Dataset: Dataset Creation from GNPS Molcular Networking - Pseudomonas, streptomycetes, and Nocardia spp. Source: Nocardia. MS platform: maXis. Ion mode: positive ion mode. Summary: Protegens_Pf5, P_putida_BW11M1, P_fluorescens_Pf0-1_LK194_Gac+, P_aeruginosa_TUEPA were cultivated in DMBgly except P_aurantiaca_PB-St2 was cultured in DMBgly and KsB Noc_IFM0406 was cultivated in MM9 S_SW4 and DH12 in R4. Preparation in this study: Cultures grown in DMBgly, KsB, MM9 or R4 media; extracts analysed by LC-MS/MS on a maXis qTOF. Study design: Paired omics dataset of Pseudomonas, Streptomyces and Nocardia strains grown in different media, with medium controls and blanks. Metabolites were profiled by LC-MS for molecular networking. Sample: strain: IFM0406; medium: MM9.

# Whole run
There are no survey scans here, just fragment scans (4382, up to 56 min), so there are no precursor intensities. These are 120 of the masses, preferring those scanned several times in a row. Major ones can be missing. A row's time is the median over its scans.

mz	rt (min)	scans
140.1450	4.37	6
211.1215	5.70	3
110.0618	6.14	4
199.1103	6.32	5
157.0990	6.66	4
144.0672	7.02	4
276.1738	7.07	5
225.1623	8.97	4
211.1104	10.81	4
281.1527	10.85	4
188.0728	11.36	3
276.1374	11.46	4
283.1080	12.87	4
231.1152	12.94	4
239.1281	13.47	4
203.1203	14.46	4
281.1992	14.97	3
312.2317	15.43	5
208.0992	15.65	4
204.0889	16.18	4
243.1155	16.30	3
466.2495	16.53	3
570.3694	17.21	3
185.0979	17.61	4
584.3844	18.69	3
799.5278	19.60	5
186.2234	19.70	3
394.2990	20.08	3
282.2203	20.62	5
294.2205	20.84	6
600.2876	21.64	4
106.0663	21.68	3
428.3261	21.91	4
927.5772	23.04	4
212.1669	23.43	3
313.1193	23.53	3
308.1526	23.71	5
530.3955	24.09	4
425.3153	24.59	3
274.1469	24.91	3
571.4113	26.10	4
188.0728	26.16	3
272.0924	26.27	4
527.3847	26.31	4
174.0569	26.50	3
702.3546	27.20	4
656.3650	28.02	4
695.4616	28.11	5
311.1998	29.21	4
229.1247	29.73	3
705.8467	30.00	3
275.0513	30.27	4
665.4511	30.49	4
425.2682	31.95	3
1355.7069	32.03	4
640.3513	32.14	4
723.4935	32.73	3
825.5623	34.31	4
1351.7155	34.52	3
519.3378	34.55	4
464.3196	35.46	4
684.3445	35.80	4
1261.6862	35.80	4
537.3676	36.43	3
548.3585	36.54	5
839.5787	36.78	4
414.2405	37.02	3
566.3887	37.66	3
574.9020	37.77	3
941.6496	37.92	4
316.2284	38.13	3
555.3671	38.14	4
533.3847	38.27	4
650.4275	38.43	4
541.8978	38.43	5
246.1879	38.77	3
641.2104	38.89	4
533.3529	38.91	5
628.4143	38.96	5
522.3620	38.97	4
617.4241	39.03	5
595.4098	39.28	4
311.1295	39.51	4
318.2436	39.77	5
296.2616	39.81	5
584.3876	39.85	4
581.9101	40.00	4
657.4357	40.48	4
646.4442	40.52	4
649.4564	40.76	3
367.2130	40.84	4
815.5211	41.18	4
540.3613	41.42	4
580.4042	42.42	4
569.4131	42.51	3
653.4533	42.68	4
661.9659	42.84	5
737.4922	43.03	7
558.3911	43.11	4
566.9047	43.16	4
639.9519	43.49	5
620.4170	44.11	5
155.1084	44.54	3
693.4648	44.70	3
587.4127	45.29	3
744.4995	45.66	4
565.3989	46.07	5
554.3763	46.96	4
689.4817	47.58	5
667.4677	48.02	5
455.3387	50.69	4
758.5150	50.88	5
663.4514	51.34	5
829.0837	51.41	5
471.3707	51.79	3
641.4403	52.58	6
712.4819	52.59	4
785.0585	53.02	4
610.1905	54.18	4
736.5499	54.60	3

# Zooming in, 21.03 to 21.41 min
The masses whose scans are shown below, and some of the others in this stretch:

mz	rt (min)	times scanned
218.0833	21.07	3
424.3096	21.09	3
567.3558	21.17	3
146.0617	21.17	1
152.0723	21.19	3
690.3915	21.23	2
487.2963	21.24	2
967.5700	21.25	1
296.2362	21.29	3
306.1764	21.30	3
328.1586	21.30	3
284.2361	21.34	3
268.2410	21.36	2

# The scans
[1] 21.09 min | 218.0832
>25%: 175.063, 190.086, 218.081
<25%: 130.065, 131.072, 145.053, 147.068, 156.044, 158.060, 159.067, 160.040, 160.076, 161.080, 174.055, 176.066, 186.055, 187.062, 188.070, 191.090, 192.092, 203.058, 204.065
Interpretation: Ion formula C12H12NO3+; adduct and structure open.
Peak assignments:
130.065 C9H8N+ loss of C3H4O3
160.076 C10H10NO+ loss of C2H2O2
174.055 C10H8NO2+ loss of C2H4O
175.063 C10H9NO2+•
186.055 C11H8NO2+ loss of CH4O
190.086 C11H12NO2+ loss of CO
218.081 C12H12NO3+ (precursor)

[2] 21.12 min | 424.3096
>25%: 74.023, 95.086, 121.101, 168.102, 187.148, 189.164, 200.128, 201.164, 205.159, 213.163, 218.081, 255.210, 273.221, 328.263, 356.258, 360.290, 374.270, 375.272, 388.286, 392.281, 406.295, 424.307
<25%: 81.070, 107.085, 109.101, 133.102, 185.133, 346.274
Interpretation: [M+H]+ of C24H41NO5; a weak lead is Brasilicardin C aglycone, COC(CC1C(C)=CCC2C1(C)CCC1C(C)(C)C(O)C(O)CC12C)C(N)C(=O)O or something close to it.
Chance of each structure for C24H41NO5 [M+H]+:
Brasilicardin C aglycone, COC(CC1C(C)=CCC2C1(C)CCC1C(C)(C)C(O)C(O)CC12C)C(N)C(=O)O (0.21)
none of these (0.79)
Peak assignments:
74.023 C2H4NO2+
81.070 C6H9+
95.086 C7H11+
107.085 C8H11+
109.101 C8H13+
121.101 C9H13+
133.102 C10H13+
168.102 C9H14NO2+
185.133 C14H17+
187.148 C14H19+
189.164 C14H21+
200.128 C10H18NO3+
201.164 C15H21+
205.159 C14H21O+
213.163 C16H21+
218.081 C12H12NO3+
273.221 C19H29O+
328.263 C22H34NO+
346.274 C22H36NO2+ loss of C2H6O3
356.258 C23H34NO2+
360.290 C23H38NO2+ loss of CH2O2 + H2O
374.270 C23H36NO3+
388.286 C24H38NO3+ loss of 2 H2O
392.281 C23H38NO4+ loss of CH4O
406.295 C24H40NO4+ loss of H2O
424.307 C24H42NO5+ (precursor)

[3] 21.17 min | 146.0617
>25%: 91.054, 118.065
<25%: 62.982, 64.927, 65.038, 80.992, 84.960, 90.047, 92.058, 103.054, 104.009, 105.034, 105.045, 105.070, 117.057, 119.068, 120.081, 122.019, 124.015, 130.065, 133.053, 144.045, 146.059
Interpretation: Ion formula C9H8NO+; adduct and structure open.
Peak assignments:
91.054 C7H7+ loss of C2HNO
103.054 C8H7+ loss of HNCO
117.057 C8H7N+•
118.065 C8H8N+ loss of CO
146.059 C9H8NO+ (precursor)

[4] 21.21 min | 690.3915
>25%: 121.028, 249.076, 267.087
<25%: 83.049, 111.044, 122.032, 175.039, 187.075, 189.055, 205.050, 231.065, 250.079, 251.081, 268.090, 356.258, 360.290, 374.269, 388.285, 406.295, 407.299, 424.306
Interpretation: Candidate ion formulas, none certain: C37H56NO11+ 0.21.

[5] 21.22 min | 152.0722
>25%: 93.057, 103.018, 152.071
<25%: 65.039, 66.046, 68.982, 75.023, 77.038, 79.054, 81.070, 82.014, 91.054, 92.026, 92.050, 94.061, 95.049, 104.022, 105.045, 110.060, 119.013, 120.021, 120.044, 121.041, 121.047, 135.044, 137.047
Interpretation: Ion formula C8H10NO2+; adduct and structure open.
Peak assignments:
91.054 C7H7+ loss of CH3NO2
92.050 C6H6N+ loss of C2H4O2
93.057 C6H7N+•
120.021 C7H4O2+•
120.044 C7H6NO+ loss of CH4O
135.044 C8H7O2+ loss of NH3
152.071 C8H10NO2+ (precursor)

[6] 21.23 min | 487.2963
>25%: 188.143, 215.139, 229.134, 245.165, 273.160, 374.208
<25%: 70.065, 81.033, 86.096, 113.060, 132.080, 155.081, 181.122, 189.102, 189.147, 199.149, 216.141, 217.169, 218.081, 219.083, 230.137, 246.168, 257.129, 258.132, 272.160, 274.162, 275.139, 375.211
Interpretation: Ion C26H39N4O5+, likely [M+H]+ of C26H38N4O5; structure open.
Peak assignments:
70.065 C4H8N+
113.060 C6H9O2+
132.080 C9H10N+
181.122 C11H17O2+
188.143 C13H18N+
215.139 C10H19N2O3+
217.169 C14H21N2+
218.081 C12H12NO3+
229.134 C14H17N2O+
245.165 C15H21N2O+
257.129 C15H17N2O2+
273.160 C16H21N2O2+
374.208 C20H28N3O4+

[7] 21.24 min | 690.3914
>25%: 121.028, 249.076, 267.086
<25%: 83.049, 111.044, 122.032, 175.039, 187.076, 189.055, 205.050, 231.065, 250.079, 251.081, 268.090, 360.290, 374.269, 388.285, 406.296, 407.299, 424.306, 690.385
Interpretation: Candidate ion formulas, none certain: C37H56NO11+ 0.21.

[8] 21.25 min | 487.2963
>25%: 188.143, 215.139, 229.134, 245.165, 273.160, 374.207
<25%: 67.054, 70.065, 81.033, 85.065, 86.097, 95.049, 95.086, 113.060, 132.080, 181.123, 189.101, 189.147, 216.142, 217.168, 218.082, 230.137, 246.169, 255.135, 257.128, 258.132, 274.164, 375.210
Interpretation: Ion C26H39N4O5+, likely [M+H]+ of C26H38N4O5; structure open.
Peak assignments:
70.065 C4H8N+
95.049 C6H7O+
113.060 C6H9O2+
132.080 C9H10N+
181.123 C11H17O2+
188.143 C13H18N+
189.101 C11H13N2O+
215.139 C10H19N2O3+
218.082 C12H12NO3+
229.134 C14H17N2O+
245.165 C15H21N2O+
257.128 C15H17N2O2+
273.160 C16H21N2O2+
374.207 C20H28N3O4+

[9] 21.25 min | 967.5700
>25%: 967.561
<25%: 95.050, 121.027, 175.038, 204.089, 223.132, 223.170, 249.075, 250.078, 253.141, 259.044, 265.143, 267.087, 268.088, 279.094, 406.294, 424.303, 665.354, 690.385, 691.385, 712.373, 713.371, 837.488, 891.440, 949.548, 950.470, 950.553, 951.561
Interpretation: Mass differences fit H2O to 949.548. Small ions: 95.050 C6H7O+.

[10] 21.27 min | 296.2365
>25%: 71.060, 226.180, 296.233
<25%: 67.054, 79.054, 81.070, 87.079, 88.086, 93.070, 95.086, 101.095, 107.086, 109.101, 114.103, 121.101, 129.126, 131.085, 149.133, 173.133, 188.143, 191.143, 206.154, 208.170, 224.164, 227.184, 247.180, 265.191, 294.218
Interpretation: Mass differences fit CH5N to 265.191. Small ions: 173.133 C13H17+, 149.133 C11H17+, 131.085 C10H11+, 121.101 C9H13+, 109.101 C8H13+, 107.086 C8H11+, 95.086 C7H11+, 93.070 C7H9+, 88.086 C3H10N3+, 81.070 C6H9+, 79.054 C6H7+, 71.060 C3H7N2+, 67.054 C5H7+. Candidate ion formulas, none certain: C16H30N3O2+ 0.19.

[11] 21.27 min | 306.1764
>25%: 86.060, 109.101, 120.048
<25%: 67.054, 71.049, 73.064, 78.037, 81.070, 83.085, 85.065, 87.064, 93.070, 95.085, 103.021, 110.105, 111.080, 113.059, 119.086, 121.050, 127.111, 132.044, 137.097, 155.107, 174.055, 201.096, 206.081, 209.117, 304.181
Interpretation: Ion C14H28NO4S+, likely [M+H]+ of C14H27NO4S; structure open.
Peak assignments:
67.054 C5H7+
71.049 C4H7O+
78.037 C2H8NS+
85.065 C5H9O+
86.060 C4H8NO+
93.070 C7H9+
95.085 C7H11+
103.021 C4H7OS+
109.101 C8H13+
111.080 C7H11O+
119.086 C9H11+
120.048 C4H10NOS+
132.044 C8H6NO+
137.097 C9H13O+
155.107 C9H15O2+
201.096 C10H17O2S+
209.117 C12H17O3+

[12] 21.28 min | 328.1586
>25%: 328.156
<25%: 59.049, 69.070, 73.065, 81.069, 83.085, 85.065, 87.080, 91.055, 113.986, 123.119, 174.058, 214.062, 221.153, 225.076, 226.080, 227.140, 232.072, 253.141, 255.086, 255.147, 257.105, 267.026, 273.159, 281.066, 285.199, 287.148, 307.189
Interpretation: Appears at about the same time as scan 11, and the two masses fit one molecule, C14H27NO4S, as [M+H]+ there and [M+Na]+ here. The ion is then C14H27NNaO4S+.

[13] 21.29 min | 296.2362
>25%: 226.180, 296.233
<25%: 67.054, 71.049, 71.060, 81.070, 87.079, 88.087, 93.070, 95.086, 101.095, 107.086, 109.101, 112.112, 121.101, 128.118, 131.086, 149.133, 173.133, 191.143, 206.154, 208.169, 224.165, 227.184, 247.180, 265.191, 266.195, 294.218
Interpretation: Mass differences fit CH5N to 265.191. Small ions: 173.133 C13H17+, 149.133 C11H17+, 131.086 C10H11+, 107.086 C8H11+, 95.086 C7H11+, 93.070 C7H9+, 88.087 C3H10N3+, 81.070 C6H9+, 71.060 C3H7N2+, 67.054 C5H7+. Candidate ion formulas, none certain: C16H30N3O2+ 0.20.

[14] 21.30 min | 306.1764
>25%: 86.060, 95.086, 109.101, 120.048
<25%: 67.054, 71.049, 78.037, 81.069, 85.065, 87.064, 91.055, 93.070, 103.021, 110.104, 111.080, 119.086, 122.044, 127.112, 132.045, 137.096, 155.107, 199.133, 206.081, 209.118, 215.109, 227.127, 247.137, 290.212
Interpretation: Ion C14H28NO4S+, likely [M+H]+ of C14H27NO4S; structure open.
Peak assignments:
67.054 C5H7+
71.049 C4H7O+
78.037 C2H8NS+
85.065 C5H9O+
86.060 C4H8NO+
93.070 C7H9+
95.086 C7H11+
103.021 C4H7OS+
109.101 C8H13+
111.080 C7H11O+
119.086 C9H11+
120.048 C4H10NOS+
137.096 C9H13O+
155.107 C9H15O2+
199.133 C11H19O3+
209.118 C12H17O3+
247.137 C12H23O3S+ loss of C2H5NO

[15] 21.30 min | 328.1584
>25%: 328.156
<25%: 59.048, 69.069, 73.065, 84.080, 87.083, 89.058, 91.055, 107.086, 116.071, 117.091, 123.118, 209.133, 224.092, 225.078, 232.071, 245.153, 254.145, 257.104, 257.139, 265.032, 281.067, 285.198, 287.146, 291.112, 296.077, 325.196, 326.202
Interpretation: Appears at about the same time as scan 11, and the two masses fit one molecule, C14H27NO4S, as [M+H]+ there and [M+Na]+ here. That would make the ion C14H27NNaO4S+.

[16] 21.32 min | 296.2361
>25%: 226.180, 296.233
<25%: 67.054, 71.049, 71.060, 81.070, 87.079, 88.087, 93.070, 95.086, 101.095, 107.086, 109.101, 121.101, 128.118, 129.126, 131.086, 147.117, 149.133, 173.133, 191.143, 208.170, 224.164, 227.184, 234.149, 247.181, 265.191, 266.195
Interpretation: Mass differences fit CH5N to 265.191. Small ions: 173.133 C13H17+, 149.133 C11H17+, 131.086 C10H11+, 107.086 C8H11+, 95.086 C7H11+, 93.070 C7H9+, 88.087 C3H10N3+, 81.070 C6H9+, 71.060 C3H7N2+, 67.054 C5H7+. Candidate ion formulas, none certain: C16H30N3O2+ 0.20.

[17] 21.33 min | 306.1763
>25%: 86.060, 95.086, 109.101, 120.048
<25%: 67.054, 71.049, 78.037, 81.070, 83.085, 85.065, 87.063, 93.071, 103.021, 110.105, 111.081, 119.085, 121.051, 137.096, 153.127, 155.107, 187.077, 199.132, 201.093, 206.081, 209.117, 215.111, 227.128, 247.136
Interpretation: Ion C14H28NO4S+, likely [M+H]+ of C14H27NO4S; structure open.
Peak assignments:
67.054 C5H7+
71.049 C4H7O+
78.037 C2H8NS+
81.070 C6H9+
83.085 C6H11+
85.065 C5H9O+
86.060 C4H8NO+
93.071 C7H9+
95.086 C7H11+
103.021 C4H7OS+
109.101 C8H13+
111.081 C7H11O+
119.085 C9H11+
120.048 C4H10NOS+
137.096 C9H13O+
153.127 C10H17O+
155.107 C9H15O2+
199.132 C11H19O3+
209.117 C12H17O3+
215.111 C11H19O2S+ loss of C3H9NO2
227.128 C12H19O4+
247.136 C12H23O3S+ loss of C2H5NO

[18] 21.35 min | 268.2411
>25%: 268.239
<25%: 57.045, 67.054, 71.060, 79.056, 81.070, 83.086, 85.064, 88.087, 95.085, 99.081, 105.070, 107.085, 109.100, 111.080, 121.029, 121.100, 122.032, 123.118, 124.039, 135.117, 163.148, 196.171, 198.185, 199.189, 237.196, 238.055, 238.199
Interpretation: Mass differences fit CH5N to 237.196. Small ions: 99.081 C6H11O+, 67.054 C5H7+, 57.045 C2H5N2+. Candidate ion formulas, none certain: C15H30N3O+ 0.26.

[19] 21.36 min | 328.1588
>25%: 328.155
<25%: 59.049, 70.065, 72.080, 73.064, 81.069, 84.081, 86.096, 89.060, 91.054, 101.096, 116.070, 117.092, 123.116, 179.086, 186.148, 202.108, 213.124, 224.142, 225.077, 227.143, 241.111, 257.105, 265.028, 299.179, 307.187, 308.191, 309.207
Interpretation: Appears at about the same time as scan 11, and together they fit one molecule, C14H27NO4S, as [M+H]+ there and [M+Na]+ here. So this ion is probably C14H27NNaO4S+.
Peak assignments:
59.049 C3H7O+
70.065 C4H8N+
72.080 C4H10N+
73.064 C4H9O+
81.069 C6H9+
84.081 C5H10N+
86.096 C5H12N+
91.054 C7H7+
101.096 C6H13O+
116.070 C5H10NO2+
117.092 C6H13O2+
123.116 C9H15+
186.148 C10H20NO2+
202.108 C9H16NO4+
227.143 C11H24NaOS+
328.155 C14H27NNaO4S+ (precursor)

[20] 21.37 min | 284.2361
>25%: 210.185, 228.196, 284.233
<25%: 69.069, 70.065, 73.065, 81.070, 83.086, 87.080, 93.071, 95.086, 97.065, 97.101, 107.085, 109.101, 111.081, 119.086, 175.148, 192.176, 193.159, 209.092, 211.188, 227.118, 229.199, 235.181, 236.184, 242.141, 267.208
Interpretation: Ion C15H30N3O2+, likely [M+H]+ of C15H29N3O2; structure open.
Peak assignments:
69.069 C5H9+
73.065 C4H9O+
81.070 C6H9+
83.086 C6H11+
93.071 C7H9+
95.086 C7H11+
97.101 C7H13+
109.101 C8H13+
175.148 C13H19+
193.159 C13H21O+ loss of C2H9N3O
210.185 C13H24NO+ loss of C2H6N2O
228.196 C13H26NO2+ loss of C2H4N2
235.181 C14H23N2O+
267.208 C15H27N2O2+ loss of NH3
284.233 C15H30N3O2+ (precursor)

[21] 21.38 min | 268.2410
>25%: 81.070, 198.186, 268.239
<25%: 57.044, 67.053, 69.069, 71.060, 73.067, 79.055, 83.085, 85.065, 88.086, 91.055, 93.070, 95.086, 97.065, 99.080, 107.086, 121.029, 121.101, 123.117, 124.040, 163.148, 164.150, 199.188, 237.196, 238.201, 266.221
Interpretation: Mass differences fit CH5N to 237.196. Small ions: 57.044 C2H5N2+. Candidate ion formulas, none certain: C15H30N3O+ 0.30.

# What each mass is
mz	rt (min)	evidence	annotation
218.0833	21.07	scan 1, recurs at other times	C12H12NO3+ (perhaps background, or a peak's tail)
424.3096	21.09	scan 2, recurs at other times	tentatively Brasilicardin C aglycone or an isomer, C24H41NO5 [M+H]+ (perhaps background, or a peak's tail)
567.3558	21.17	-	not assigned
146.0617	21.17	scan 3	C9H8NO+
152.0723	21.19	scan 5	C8H10NO2+
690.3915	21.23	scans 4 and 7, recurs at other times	not assigned (perhaps background, or a peak's tail)
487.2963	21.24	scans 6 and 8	probably C26H38N4O5 [M+H]+
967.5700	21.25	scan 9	not assigned
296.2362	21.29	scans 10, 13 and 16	not assigned
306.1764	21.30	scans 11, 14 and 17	probably C14H27NO4S [M+H]+
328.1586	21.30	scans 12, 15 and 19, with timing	probably [M+Na]+ of the molecule that gives 306.1764 (C14H27NO4S)
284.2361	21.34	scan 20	probably C15H29N3O2 [M+H]+
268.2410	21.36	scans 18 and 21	not assigned

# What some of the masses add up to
- At 21.30 min, 2 masses probably come from one molecule, C14H27NO4S: 306.1764 [M+H]+ and 328.1586 [M+Na]+.